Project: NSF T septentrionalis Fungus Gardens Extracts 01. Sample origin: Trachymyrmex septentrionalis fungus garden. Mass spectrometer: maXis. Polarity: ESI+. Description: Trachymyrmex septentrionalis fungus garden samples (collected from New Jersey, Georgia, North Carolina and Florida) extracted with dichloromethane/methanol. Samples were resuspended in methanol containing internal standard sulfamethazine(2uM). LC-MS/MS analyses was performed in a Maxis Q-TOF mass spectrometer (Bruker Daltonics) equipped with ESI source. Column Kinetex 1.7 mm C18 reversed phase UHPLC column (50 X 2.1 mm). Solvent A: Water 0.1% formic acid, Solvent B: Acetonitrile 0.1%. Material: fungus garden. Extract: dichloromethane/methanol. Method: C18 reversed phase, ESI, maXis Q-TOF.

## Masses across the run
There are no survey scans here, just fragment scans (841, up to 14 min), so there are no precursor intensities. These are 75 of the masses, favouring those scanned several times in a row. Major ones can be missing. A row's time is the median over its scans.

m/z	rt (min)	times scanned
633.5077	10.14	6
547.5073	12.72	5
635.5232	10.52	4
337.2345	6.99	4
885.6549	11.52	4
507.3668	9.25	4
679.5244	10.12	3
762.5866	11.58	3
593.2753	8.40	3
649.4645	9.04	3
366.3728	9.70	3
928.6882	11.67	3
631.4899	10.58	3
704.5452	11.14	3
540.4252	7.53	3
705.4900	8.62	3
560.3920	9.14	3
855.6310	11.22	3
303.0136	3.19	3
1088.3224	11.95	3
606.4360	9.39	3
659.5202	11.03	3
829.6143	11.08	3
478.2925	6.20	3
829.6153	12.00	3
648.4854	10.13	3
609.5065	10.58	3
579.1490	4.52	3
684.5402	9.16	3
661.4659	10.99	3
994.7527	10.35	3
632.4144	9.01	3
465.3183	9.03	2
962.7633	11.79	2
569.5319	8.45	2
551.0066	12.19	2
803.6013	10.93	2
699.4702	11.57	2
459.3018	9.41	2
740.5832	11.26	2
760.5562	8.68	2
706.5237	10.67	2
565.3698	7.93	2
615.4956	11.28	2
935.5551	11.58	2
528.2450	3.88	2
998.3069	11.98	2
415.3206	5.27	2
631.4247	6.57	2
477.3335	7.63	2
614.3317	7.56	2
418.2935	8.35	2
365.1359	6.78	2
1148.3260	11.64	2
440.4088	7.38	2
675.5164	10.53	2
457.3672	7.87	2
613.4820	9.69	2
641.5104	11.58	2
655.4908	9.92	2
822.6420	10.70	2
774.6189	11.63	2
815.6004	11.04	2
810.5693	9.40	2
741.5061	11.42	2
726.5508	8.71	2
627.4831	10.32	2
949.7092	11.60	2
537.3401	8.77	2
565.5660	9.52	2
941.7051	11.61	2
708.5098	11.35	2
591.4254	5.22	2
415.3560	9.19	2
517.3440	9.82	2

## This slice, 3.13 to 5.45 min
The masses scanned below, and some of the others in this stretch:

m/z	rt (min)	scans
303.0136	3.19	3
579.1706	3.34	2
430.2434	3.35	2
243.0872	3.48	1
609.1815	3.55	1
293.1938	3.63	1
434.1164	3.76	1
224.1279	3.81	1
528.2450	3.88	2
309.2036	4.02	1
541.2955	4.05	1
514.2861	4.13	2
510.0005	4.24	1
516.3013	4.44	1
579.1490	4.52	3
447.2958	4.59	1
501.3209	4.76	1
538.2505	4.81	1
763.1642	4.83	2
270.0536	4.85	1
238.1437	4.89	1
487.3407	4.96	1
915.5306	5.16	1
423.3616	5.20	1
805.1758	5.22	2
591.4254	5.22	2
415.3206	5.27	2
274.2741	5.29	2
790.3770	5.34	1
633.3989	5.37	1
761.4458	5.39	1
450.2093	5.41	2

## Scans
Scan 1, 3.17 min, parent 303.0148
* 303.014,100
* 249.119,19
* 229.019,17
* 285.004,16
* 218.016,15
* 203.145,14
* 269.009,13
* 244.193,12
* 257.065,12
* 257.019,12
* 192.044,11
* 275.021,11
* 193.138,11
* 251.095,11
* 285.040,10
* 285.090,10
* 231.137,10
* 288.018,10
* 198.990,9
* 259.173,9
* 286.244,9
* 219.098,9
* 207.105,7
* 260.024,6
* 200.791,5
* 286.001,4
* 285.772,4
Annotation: Ion formula C14H7O8+; adduct and structure open. This scan alone may not settle the call. Some main peaks are unassigned, so the spectrum may be mixed.

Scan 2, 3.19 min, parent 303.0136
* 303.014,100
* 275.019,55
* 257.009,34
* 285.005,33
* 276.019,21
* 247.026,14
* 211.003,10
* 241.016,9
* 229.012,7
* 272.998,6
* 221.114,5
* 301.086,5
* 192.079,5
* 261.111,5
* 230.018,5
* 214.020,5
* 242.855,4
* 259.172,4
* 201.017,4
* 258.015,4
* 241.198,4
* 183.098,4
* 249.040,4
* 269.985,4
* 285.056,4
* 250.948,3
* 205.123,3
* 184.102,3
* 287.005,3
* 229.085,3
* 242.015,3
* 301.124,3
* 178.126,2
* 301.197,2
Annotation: [M+H]+ of C14H6O8; best candidate, uncertain: Ellagic acid, O=c1oc2c(O)c(O)cc3c(=O)oc4c(O)c(O)cc1c4c23.

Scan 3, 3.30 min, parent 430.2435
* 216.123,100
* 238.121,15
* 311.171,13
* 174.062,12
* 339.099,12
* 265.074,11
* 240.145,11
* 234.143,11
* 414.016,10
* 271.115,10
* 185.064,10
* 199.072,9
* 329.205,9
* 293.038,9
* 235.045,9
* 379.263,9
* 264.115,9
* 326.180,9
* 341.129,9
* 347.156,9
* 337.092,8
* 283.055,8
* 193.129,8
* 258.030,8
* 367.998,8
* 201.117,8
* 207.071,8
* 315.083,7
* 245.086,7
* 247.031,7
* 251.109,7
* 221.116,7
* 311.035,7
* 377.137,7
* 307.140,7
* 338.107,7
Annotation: [M+H]+ of C21H35NO8; best candidate, uncertain: COC(=O)CCC(=O)OCCN1C(C)(C)CC(OC(=O)CCC(=O)OC)CC1(C)C. This scan alone may not settle the call.
Peaks: 185.064: C5H13O7+ | 216.123: C10H18NO4+ | 221.116: C13H17O3+ | 235.045: C8H11O8+ | 238.121: C13H18O4+• | 240.145: C9H22NO6+ | 311.171: C13H27O8+ | 326.180: C13H28NO8+
Ranked candidates for C21H35NO8 [M+H]+: COC(=O)CCC(=O)OCCN1C(C)(C)CC(OC(=O)CCC(=O)OC)CC1(C)C: 0.59 | other: 0.41

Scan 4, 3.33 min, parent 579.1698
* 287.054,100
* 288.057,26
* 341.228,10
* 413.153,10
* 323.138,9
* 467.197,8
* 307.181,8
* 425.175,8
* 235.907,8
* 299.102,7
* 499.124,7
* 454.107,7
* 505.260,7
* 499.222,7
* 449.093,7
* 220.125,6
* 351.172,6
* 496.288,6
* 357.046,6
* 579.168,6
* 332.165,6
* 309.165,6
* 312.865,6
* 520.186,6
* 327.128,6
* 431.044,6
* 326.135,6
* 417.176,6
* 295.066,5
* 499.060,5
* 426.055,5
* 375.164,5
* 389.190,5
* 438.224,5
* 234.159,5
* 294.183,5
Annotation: Ion formula C27H31O14+; adduct and structure open.
Peaks: 287.054: C15H11O6+ | 295.066: C10H15O10+ | 309.165: C24H21+ | 327.128: C12H23O10+ | 357.046: C14H13O11+ | 431.044: C16H15O14+ | 449.093: C17H21O14+ | 499.124: C25H23O11+ | 579.168: precursor

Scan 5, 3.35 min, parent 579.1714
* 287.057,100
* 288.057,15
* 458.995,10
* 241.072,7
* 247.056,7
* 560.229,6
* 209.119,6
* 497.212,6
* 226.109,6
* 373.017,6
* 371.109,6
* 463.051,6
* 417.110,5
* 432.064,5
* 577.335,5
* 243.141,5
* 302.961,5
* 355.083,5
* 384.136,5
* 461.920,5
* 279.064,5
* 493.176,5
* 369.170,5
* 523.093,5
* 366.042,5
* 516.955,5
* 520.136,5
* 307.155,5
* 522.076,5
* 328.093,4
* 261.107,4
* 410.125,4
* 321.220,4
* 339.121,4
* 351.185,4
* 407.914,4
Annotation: Ion formula C27H31O14+; adduct and structure open.

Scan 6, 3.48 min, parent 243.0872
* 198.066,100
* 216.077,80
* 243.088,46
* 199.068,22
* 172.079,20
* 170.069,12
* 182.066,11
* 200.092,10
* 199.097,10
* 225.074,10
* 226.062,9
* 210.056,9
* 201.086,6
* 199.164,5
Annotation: Ion C12H11N4O2+, likely [M+H]+ of C12H10N4O2; structure open.
Peaks: 198.066: C11H8N3O+ | 199.097: C11H11N4+ | 216.077: C11H10N3O2+ | 243.088: precursor
Ranked candidates for C12H10N4O2 [M+H]+: lumichrome, Cc1cc2nc3[nH]c(=O)[nH]c(=O)c3nc2cc1C: 0.44 | other: 0.56

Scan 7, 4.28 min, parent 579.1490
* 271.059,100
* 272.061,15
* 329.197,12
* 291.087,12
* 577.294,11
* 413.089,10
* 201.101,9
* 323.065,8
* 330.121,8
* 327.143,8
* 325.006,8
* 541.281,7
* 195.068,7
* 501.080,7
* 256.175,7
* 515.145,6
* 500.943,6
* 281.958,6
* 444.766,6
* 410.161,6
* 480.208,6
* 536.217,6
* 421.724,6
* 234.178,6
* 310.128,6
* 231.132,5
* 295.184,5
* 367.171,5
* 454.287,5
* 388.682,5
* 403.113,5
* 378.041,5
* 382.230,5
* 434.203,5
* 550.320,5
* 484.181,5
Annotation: Ion formula C30H27O12+; adduct and structure open.
Peaks: 271.059: C15H11O5+ | 291.087: C15H15O6+ | 501.080: C27H17O10+

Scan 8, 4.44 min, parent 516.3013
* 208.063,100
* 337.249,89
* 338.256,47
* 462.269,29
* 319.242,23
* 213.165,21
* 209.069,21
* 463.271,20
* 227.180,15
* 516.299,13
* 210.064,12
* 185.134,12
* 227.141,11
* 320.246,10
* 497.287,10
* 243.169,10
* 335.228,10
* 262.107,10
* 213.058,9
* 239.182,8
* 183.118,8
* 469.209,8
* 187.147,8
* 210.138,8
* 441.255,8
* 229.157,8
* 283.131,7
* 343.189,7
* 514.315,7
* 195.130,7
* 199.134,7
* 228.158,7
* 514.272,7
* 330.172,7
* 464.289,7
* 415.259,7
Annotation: Ion formula C26H46NO7S+; adduct and structure open. This scan alone may not settle the call.

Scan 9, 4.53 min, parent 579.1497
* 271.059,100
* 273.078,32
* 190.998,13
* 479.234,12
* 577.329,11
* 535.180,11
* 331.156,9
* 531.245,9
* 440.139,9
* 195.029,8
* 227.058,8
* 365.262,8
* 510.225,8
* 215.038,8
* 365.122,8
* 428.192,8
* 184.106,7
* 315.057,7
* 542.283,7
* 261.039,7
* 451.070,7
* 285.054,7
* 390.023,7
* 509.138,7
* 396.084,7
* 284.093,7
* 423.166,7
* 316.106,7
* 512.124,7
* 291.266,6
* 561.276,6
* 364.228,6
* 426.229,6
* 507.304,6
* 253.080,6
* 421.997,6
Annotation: Ion formula probably C30H27O12+.
Peaks: 195.029: C9H7O5+ | 261.039: C13H9O6+ | 271.059: C15H11O5+ | 315.057: C9H15O12+ | 365.122: C18H21O8+

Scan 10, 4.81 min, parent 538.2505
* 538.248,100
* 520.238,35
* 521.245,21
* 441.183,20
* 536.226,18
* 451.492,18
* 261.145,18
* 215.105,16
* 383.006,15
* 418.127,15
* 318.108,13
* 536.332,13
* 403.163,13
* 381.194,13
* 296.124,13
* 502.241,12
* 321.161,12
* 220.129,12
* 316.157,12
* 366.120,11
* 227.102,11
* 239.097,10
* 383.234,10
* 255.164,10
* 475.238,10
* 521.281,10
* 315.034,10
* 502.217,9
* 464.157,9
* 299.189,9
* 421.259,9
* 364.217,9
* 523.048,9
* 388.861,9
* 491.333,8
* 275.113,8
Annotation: Losses from the precursor: H2O to 520.238. Tentative formulas, best first: C30H34F2N3O4+ 0.12. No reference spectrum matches.

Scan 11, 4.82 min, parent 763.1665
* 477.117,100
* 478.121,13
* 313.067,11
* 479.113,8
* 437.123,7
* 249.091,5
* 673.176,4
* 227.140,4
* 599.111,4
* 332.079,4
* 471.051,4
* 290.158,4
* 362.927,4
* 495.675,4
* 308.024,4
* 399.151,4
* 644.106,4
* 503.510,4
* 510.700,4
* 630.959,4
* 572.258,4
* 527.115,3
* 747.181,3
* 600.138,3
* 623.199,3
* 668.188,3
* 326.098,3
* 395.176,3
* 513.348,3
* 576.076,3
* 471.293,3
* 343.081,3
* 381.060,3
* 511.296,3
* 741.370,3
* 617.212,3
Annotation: Ion formula probably C32H36NaO20+.
Peaks: 227.140: C14H20NaO+ | 249.091: C17H13O2+ | 313.067: C15H14NaO6+ | 437.123: C24H21O8+ | 471.051: C20H16NaO12+ | 479.113: C29H19O7+ | 599.111: C21H27O20+

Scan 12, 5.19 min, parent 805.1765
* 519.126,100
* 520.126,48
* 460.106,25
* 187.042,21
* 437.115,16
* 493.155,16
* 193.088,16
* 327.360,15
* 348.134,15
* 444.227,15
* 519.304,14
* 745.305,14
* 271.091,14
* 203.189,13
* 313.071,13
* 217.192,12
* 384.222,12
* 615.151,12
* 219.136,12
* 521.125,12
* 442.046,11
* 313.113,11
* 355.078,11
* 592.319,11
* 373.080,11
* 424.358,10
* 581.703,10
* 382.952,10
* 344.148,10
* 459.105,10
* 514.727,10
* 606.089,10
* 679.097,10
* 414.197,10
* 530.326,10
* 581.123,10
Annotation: Ion formula probably C41H34NaO16+. This scan alone may not settle the call.
Peaks: 313.071: C17H13O6+ | 355.078: C17H16NaO7+ | 520.126: C33H21NaO5+• | 615.151: C33H27O12+

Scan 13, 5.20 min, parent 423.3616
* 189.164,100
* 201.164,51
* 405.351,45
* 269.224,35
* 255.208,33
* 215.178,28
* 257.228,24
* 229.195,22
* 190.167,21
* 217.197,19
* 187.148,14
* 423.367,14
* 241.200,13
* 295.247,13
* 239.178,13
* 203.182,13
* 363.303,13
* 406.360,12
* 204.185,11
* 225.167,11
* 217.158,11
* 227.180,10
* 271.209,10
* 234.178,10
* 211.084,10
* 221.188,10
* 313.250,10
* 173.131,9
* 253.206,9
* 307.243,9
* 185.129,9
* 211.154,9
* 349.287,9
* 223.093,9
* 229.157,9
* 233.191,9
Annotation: Ion formula C30H47O+; adduct and structure open.
Peaks: 173.131: C13H17+ | 187.148: C14H19+ | 189.164: C14H21+ | 201.164: C15H21+ | 217.158: C15H21O+ | 227.180: C17H23+ | 229.195: C17H25+ | 233.191: C16H25O+ | 239.178: C18H23+ | 307.243: C23H31+ | 349.287: C26H37+ | 363.303: C27H39+ | 405.351: C30H45+ | 406.360: C30H46+• | 423.367: precursor

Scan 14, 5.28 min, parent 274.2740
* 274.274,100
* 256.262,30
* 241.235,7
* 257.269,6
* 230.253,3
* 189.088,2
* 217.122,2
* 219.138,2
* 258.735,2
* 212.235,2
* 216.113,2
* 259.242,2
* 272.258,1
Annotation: Ion C16H36NO2+, likely [M+H]+ of C16H35NO2; structure open. This scan alone may not settle the call.
Peaks: 256.262: C16H34NO+ | 274.274: precursor
Ranked candidates for C16H35NO2 [M+H]+: Lauryldiethanolamine, CCCCCCCCCCCCN(CCO)CCO: 0.16 | other: 0.84

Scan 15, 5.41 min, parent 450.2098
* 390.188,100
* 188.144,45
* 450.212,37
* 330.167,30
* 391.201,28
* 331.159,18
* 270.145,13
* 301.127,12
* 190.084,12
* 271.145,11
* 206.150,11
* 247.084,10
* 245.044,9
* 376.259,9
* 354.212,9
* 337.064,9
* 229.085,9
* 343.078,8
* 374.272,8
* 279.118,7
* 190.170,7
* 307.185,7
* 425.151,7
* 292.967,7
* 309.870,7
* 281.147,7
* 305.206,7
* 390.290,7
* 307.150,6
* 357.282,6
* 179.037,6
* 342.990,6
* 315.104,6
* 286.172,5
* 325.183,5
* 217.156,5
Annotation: Losses from the precursor: C2H4O2 to 390.188, C6H12O6 to 270.145. Tentative formulas, best first: C21H33NNaO8+ 0.11. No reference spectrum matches.

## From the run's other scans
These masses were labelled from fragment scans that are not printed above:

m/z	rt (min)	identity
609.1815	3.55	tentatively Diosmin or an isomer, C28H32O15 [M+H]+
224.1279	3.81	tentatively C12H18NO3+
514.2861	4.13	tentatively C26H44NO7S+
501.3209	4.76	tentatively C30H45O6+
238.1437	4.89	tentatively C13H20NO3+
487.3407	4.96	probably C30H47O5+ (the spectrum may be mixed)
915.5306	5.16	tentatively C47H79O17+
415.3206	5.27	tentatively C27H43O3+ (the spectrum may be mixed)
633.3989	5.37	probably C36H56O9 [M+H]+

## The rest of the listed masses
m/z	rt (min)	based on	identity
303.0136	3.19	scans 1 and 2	tentatively Ellagic acid, C14H6O8 [M+H]+
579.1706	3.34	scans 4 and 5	C27H31O14+
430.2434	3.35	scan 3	tentatively COC(=O)CCC(=O)OCCN1C(C)(C)CC(OC(=O)CCC(=O)OC)CC1(C)C, C21H35NO8 [M+H]+, usually a lab contaminant
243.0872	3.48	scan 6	probably C12H10N4O2 [M+H]+
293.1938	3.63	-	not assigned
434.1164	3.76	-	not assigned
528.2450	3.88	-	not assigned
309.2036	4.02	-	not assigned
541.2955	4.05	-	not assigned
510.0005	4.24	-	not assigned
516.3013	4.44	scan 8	probably C26H46NO7S+
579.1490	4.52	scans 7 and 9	C30H27O12+
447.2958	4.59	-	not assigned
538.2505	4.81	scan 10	not assigned
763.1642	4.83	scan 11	tentatively C32H36NaO20+
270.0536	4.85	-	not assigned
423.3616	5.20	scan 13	C30H47O+
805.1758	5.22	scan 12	tentatively C41H34NaO16+
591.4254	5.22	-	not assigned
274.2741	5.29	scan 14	probably C16H35NO2 [M+H]+
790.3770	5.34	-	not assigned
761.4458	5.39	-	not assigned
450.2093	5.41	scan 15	not assigned